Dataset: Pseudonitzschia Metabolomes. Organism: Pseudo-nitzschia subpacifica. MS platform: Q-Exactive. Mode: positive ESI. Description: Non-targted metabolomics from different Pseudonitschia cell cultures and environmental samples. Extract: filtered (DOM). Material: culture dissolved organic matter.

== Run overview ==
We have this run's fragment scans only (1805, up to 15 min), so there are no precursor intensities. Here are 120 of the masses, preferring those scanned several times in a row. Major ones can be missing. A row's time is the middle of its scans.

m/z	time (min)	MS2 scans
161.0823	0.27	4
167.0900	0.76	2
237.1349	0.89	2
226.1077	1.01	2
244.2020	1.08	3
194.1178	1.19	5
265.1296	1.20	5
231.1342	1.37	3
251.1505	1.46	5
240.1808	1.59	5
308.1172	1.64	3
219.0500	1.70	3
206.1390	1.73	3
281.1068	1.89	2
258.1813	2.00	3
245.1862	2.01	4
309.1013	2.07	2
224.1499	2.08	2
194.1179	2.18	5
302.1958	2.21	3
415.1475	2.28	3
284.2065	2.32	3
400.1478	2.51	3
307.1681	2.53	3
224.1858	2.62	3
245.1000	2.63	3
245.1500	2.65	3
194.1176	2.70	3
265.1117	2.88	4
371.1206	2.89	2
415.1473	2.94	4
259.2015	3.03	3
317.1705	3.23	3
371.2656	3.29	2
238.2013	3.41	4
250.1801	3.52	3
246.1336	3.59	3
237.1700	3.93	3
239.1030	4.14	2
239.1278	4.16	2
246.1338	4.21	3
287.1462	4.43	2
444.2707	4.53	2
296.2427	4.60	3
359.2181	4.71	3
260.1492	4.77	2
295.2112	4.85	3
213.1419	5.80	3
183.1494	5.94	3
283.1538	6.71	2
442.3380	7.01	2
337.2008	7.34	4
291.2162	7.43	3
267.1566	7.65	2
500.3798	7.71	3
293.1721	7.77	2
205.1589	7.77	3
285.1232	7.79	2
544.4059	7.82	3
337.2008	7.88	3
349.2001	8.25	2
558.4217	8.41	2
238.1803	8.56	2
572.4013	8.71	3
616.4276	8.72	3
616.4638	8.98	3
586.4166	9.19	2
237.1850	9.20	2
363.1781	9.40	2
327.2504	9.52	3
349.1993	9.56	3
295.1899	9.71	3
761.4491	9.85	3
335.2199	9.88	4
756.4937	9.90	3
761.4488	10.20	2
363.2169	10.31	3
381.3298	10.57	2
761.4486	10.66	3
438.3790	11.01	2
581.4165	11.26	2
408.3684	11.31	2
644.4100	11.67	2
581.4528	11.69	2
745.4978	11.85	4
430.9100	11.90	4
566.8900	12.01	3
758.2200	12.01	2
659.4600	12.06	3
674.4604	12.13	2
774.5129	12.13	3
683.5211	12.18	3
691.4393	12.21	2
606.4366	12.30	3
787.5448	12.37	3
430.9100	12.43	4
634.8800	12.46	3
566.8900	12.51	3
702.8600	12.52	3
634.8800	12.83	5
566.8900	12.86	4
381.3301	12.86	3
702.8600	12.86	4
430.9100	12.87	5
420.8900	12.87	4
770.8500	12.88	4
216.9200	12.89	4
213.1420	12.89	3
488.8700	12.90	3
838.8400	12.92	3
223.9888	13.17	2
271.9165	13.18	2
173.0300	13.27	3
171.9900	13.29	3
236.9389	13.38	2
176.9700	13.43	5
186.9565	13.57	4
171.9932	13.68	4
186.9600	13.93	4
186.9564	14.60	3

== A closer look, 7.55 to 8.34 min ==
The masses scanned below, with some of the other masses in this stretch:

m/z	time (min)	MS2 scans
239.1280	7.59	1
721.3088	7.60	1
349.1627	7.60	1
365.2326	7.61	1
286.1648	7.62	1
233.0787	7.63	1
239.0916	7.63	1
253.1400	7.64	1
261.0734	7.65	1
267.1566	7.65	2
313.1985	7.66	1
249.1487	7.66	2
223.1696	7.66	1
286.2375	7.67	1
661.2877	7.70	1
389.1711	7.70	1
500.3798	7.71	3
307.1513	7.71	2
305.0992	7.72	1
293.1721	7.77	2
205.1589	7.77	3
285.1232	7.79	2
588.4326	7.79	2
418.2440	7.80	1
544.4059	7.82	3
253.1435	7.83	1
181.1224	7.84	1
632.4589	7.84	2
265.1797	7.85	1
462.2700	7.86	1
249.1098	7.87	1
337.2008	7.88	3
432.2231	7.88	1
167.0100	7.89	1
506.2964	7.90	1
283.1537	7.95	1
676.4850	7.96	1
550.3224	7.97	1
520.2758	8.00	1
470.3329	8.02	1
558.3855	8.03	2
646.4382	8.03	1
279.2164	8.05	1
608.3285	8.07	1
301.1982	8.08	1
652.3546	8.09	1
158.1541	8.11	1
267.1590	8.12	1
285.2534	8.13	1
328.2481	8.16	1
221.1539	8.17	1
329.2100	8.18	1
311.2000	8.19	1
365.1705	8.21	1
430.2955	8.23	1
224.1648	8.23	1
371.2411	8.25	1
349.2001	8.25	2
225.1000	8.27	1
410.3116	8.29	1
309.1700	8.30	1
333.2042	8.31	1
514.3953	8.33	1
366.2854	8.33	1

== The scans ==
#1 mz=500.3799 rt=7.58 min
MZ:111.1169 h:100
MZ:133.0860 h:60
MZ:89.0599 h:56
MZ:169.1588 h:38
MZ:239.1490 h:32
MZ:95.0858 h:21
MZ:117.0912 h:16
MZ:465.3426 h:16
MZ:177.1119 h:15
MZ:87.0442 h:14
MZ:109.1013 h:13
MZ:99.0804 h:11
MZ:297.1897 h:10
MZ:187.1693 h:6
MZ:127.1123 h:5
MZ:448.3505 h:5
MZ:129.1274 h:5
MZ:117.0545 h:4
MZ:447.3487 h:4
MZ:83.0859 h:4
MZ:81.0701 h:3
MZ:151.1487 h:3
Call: Ion C24H54NO9+, likely [M+NH4]+ of C24H50O9; structure open. (p = 0.97)

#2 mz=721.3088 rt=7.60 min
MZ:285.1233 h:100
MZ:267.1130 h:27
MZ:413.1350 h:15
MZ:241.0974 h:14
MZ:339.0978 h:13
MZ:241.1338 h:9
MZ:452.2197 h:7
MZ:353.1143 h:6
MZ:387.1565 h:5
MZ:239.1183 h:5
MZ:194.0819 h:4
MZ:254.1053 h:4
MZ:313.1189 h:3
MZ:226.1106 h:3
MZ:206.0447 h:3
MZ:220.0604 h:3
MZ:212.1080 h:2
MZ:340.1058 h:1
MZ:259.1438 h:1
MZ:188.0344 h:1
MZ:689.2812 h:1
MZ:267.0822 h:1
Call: Tentative formulas, best first: C38H49N4O6S2+, score 0.38.

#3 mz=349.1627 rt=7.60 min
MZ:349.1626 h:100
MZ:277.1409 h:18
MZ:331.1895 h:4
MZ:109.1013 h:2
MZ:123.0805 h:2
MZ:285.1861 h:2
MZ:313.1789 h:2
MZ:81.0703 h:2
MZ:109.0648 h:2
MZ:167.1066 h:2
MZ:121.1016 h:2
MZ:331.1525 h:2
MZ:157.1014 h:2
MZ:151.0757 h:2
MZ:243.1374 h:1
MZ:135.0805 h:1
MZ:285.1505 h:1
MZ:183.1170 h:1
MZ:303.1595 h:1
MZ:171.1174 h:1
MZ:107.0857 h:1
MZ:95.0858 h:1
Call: Precursor loses H2O to 331.1525. Ion formula probably C17H26NaO6+. This scan alone may not settle the call. (p = 0.63)

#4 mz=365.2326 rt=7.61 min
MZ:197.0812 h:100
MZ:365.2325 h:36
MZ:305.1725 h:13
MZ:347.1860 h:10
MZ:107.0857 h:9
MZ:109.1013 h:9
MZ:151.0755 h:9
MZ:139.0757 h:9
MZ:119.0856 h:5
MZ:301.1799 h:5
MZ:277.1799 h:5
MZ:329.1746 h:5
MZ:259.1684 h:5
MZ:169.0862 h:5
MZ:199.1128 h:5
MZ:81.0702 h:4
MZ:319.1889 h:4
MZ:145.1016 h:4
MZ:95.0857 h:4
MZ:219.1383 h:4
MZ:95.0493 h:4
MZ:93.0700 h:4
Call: Ion formula probably C21H33O5+. (p = 0.79)

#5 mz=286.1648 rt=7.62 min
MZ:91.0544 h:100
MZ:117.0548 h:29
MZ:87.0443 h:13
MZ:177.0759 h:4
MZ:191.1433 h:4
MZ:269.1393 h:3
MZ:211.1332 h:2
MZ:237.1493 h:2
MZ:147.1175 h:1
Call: The ion is C14H24NO5+. (p = 1.00)

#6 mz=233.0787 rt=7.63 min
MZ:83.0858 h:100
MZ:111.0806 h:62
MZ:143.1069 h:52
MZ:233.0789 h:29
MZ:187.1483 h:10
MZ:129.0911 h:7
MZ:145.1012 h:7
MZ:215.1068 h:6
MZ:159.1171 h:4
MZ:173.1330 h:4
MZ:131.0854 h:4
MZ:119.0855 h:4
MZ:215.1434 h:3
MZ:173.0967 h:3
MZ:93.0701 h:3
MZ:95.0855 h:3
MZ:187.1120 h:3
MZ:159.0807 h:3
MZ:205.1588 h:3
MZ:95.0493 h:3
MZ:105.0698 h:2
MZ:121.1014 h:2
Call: Ion C11H14NaO4+, likely [M+Na]+ of C11H14O4; structure open. This scan alone may not settle the call. (p = 0.70)

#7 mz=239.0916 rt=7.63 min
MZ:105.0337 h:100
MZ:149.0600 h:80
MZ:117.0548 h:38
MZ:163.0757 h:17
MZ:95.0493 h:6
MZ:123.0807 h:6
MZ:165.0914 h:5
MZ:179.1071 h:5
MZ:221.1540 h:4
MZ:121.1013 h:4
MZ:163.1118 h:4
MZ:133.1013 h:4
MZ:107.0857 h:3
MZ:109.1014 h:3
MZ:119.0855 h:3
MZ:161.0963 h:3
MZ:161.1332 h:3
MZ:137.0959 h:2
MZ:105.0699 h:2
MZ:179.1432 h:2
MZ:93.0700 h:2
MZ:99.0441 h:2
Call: Ion C12H15O5+, likely [M+H]+ of C12H14O5; structure open. (p = 0.99) Likely class: Benzene and substituted derivatives.

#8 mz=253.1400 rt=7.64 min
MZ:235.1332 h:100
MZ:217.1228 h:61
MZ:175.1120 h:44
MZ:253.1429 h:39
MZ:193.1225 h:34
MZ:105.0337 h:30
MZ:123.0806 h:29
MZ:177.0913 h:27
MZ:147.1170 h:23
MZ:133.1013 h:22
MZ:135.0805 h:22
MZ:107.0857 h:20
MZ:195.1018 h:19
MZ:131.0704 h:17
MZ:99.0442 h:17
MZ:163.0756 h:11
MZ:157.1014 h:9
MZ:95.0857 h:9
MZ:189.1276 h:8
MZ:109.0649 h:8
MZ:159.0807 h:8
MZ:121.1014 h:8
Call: Low-mass fragments fit 131.0704 C6H11O3+, 99.0442 C5H7O2+, 95.0857 C7H11+.

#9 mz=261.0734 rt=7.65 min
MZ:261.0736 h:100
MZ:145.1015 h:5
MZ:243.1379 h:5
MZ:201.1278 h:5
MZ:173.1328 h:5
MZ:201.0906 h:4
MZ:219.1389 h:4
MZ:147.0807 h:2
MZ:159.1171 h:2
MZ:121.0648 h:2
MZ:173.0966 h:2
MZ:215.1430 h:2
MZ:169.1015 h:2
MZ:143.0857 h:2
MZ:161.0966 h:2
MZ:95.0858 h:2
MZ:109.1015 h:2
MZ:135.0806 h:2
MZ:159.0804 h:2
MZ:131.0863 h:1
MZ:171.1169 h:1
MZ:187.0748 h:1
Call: Comes out with scan 7, and together they fit one molecule, C12H14O5, as [M+H]+ there and [M+Na]+ here. The ion is then C12H14NaO5+.

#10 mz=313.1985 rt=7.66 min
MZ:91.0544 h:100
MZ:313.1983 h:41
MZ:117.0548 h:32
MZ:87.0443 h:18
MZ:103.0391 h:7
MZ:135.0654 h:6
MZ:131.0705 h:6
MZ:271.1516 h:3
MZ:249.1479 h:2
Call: Ion formula probably C15H30NaO5+. This ion alone may not settle the call. (p = 0.59)

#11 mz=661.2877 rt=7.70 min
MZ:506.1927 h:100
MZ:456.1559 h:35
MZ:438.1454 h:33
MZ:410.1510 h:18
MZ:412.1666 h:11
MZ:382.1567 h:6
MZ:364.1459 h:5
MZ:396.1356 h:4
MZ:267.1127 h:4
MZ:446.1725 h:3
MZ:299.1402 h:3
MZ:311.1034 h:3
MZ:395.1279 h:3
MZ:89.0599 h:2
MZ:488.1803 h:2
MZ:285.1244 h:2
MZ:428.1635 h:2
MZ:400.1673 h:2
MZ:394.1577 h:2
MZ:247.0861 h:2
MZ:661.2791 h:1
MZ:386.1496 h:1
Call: Tentative formulas, best first: C35H41N4O9+, score 0.08.

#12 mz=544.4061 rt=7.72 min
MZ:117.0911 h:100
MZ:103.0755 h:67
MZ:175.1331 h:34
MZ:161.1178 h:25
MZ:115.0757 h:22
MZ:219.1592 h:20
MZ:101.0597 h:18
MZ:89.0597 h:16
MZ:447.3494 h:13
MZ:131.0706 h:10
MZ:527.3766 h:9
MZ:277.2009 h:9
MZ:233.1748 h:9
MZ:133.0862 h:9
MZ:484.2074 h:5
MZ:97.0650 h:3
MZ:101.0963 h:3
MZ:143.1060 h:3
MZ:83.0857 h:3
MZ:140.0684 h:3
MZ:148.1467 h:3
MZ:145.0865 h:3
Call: Ion C26H58NO10+, likely [M+NH4]+ of C26H54O10; structure open. (p = 0.98).
Structure candidates for C26H54O10 [M+NH4]+, most likely first:
  CC(O)COC(C)COC(C)COC(C)COC(C)COC(C)COC(C)COC(C)COCCO (in silico), p=0.15
  CCOCC(O)COC(C)COC(C)COC(C)COC(C)COC(C)COC(C)COC(C)CO, p=0.05
  CC(CO)OCC(C)OCC(C)OCC(C)OCC(C)OCC(C)OCC(C)OCC(C)OCCO (in silico), p=0.05
  something else, p=0.75

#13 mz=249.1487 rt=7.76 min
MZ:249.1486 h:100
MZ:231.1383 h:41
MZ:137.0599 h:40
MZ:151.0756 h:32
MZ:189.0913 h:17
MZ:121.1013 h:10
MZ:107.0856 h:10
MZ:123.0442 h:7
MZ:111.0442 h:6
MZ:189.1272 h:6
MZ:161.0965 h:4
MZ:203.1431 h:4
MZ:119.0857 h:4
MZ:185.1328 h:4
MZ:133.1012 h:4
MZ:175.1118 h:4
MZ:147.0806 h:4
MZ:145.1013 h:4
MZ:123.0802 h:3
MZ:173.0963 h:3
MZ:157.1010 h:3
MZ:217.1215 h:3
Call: The ion is C15H21O3+. (p = 1.00)

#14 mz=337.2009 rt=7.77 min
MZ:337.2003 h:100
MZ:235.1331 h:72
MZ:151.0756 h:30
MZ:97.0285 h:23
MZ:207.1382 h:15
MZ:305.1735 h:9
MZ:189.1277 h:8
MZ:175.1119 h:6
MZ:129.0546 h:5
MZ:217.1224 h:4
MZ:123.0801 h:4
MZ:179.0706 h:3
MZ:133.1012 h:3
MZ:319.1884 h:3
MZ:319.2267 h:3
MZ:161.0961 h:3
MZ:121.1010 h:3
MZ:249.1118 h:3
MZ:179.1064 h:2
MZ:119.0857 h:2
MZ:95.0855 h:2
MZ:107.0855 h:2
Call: Ion C19H29O5+, likely [M+H]+ of C19H28O5; structure open. (p = 0.83)

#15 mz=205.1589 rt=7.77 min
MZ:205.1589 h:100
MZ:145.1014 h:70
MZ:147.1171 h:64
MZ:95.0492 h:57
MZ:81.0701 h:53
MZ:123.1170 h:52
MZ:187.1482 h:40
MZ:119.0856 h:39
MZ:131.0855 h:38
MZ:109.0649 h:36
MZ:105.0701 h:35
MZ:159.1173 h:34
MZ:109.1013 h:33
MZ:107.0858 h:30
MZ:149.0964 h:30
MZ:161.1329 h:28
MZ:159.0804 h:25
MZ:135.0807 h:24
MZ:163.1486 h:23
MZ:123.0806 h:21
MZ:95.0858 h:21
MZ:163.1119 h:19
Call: The ion is C14H21O+. (p = 1.00)

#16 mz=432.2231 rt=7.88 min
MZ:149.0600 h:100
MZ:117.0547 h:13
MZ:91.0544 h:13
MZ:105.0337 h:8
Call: Ion formula probably C20H34NO9+. (p = 0.86)

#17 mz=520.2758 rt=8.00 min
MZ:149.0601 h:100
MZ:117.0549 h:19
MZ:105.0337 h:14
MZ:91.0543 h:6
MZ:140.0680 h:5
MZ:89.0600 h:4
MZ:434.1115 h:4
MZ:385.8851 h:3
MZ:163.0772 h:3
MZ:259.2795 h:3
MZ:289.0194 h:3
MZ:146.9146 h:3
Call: Ion formula probably C24H42NO11+. (p = 0.81)

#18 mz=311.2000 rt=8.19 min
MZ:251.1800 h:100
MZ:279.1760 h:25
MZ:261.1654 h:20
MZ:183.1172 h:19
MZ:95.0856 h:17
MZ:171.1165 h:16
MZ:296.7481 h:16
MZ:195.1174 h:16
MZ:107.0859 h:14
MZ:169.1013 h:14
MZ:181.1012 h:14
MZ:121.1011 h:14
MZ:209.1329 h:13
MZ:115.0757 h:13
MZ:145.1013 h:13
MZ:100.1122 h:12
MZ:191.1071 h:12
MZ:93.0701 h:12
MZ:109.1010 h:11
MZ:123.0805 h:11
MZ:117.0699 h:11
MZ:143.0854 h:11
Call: Precursor loses C2H4O2 to 251.1800. Ion formula probably C21H27O2+. This ion alone may not settle the call. (p = 0.56)

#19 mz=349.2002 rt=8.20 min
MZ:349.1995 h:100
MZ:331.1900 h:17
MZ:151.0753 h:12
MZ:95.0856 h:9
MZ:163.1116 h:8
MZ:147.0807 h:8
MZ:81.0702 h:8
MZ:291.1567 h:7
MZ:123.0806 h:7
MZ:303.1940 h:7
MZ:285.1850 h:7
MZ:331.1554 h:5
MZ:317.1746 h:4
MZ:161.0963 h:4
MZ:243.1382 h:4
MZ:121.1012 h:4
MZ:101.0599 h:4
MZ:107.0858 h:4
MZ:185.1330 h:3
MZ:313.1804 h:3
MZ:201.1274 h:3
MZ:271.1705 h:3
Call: Precursor loses H2O to 331.1900, CH4O to 317.1746, CH2O2 to 303.1940, CH2O2 + H2O to 285.1850. Ion formula probably C20H29O5+. (p = 0.62)

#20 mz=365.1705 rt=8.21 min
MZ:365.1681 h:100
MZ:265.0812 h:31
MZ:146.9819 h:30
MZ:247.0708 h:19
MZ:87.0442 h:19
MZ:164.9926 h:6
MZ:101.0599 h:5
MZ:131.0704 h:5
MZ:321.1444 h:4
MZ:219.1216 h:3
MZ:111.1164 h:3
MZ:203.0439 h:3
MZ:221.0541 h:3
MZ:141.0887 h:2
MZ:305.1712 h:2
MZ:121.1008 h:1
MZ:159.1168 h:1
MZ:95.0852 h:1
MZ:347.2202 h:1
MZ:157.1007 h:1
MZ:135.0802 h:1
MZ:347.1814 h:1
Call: Low-mass fragments fit 131.0704 C6H11O3+, 111.1164 C8H15+, 101.0599 C5H9O2+, 87.0442 C4H7O2+. Tentative formulas, best first: C14H31NaO7P+, score 0.21.

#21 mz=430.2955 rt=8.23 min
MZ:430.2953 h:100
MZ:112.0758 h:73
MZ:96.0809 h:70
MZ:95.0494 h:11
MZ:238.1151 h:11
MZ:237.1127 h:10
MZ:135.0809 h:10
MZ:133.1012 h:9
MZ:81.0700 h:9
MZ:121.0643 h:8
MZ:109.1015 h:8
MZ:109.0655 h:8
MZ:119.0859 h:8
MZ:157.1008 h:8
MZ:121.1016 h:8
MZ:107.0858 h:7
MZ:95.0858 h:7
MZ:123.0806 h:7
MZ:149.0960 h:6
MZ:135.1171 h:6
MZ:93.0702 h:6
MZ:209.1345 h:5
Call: The ion is C26H40NO4+. (p = 1.00)

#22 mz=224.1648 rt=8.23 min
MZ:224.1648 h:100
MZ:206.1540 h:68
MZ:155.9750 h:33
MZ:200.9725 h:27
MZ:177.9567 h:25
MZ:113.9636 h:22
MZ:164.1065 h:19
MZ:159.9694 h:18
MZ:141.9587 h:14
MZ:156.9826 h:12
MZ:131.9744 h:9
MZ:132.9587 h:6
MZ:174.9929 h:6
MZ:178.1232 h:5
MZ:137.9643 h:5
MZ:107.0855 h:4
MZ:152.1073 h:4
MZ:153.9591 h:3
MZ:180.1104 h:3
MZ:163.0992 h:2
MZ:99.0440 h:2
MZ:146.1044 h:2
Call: Precursor loses H2O to 206.1540. Ion C13H22NO2+, likely [M+H]+ of C13H21NO2; structure open.

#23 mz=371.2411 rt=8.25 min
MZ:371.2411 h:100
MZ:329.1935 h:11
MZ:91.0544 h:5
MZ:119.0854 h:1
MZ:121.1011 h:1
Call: Precursor loses C3H6 to 329.1935. Ion formula probably C18H36NaO6+. (p = 0.88)

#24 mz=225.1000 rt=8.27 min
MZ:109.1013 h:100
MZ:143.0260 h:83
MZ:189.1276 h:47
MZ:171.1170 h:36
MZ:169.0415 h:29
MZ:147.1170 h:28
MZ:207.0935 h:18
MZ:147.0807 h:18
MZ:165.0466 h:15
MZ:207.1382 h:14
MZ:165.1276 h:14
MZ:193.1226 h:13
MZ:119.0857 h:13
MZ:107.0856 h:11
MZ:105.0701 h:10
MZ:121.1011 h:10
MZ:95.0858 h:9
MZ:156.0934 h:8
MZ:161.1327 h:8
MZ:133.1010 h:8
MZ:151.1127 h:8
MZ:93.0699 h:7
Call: Low-mass fragments fit 121.1011 C9H13+, 119.0857 C9H11+, 109.1013 C8H13+, 107.0856 C8H11+, 105.0701 C8H9+.

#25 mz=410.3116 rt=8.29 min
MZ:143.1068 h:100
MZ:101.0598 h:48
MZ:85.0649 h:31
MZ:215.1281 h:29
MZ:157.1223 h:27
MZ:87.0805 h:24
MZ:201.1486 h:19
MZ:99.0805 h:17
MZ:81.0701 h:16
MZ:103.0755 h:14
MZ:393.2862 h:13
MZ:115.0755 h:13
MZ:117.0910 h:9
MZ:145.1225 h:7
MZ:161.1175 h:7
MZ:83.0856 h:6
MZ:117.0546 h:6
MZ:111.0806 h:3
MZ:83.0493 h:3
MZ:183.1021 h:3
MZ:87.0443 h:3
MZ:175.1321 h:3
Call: Ion C20H44NO7+, likely [M+NH4]+ of C20H40O7; structure open. (p = 0.93)

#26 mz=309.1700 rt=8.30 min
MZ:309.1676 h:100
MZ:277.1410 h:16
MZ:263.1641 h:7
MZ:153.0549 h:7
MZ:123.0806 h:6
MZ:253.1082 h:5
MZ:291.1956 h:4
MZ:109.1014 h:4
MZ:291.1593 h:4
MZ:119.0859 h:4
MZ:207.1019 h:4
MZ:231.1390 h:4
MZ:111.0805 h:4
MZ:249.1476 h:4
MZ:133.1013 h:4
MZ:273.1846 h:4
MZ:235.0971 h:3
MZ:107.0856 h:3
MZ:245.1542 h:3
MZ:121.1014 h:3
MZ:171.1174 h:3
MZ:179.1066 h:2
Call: Precursor loses H2O to 291.1593, CH2O2 to 263.1641, C4H8 to 253.1082, CH2O2 + H2O to 245.1542. Low-mass fragments fit 153.0549 C8H9O3+, 123.0806 C8H11O+, 119.0859 C9H11+, 111.0805 C7H11O+, 109.1014 C8H13+.

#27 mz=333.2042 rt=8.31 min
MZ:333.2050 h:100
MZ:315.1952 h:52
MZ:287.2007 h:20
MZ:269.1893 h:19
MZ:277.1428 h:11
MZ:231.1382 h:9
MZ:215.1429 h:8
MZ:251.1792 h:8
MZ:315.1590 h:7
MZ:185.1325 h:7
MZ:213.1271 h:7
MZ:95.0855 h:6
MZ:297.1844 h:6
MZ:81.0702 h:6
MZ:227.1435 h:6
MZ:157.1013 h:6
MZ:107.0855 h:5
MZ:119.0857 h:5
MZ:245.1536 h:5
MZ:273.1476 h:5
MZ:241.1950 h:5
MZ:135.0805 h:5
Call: Precursor loses C4H8 to 277.1428, CH2O2 + H2O to 269.1893. Low-mass fragments fit 157.1013 C12H13+, 119.0857 C9H11+, 107.0855 C8H11+, 95.0855 C7H11+, 81.0702 C6H9+.

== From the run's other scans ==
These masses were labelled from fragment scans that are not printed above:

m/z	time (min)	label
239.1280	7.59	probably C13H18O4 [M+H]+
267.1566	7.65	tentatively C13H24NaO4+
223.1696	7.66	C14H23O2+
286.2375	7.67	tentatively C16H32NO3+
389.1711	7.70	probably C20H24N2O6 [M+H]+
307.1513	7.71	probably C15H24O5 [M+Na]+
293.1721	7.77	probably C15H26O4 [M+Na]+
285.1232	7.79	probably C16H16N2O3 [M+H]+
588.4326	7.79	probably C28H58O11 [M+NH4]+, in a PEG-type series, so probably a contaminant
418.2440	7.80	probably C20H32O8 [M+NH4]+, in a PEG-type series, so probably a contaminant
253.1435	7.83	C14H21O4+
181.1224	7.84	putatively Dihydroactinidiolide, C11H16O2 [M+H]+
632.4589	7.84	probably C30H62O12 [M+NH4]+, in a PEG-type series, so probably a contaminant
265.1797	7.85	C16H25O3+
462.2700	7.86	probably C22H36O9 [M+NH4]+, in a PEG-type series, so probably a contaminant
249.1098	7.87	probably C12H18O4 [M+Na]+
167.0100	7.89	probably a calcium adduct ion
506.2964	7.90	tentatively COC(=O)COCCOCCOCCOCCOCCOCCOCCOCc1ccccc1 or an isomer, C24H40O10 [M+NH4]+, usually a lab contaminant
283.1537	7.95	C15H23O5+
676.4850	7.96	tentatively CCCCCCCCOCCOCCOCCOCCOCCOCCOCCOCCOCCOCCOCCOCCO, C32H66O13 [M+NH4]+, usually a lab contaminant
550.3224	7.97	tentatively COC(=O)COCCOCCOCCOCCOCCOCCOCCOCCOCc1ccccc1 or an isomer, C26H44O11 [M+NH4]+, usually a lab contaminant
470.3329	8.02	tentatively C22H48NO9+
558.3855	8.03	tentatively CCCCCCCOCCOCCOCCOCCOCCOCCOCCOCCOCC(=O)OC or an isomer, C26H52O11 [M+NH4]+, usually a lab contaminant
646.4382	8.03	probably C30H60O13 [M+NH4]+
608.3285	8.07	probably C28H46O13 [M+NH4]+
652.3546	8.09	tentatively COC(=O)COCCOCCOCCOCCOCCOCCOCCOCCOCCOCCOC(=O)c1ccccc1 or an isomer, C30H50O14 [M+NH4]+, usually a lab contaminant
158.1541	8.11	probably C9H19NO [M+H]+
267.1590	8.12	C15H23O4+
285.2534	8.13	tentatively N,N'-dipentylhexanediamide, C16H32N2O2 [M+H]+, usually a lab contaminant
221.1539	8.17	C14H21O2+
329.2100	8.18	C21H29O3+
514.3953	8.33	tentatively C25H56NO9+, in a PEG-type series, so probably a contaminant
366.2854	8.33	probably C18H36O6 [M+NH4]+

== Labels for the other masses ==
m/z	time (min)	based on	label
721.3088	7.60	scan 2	unlabelled
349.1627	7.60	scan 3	tentatively C17H26NaO6+
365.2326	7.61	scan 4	tentatively C21H33O5+
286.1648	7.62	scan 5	C14H24NO5+, in a PEG-type series, so probably a contaminant
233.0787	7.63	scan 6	probably C11H14O4 [M+Na]+
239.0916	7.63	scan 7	probably C12H14O5 [M+H]+
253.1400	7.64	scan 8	unlabelled
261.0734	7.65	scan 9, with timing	probably [M+Na]+ of the molecule that gives 239.0916 (C12H14O5)
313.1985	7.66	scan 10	tentatively C15H30NaO5+
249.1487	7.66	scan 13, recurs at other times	C15H21O3+ (perhaps background, or a peak's tail)
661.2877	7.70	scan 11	unlabelled
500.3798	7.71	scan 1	probably C24H50O9 [M+NH4]+, in a PEG-type series, so probably a contaminant
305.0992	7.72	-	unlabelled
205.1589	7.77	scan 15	C14H21O+
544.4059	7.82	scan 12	probably C26H54O10 [M+NH4]+, in a PEG-type series, so probably a contaminant
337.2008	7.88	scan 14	probably C19H28O5 [M+H]+
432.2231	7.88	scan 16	tentatively C20H34NO9+
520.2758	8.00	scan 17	tentatively C24H42NO11+
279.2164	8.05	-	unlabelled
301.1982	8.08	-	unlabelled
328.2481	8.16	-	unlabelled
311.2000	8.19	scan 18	tentatively C21H27O2+
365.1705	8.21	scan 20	unlabelled
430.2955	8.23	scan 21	C26H40NO4+
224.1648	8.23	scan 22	probably C13H21NO2 [M+H]+
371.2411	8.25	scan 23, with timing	probably [M+Na]+ of the molecule that gives 366.2854 (C18H36O6)
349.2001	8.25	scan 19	tentatively C20H29O5+
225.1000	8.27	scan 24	unlabelled
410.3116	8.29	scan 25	probably C20H40O7 [M+NH4]+
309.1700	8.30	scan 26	unlabelled
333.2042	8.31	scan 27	unlabelled

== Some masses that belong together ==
- At 7.63 min, 2 masses probably come from one molecule, C12H14O5: 239.0916 [M+H]+ and 261.0734 [M+Na]+.
- At 8.33 min, 2 masses probably come from one molecule, C18H36O6: 366.2854 [M+NH4]+ and 371.2411 [M+Na]+.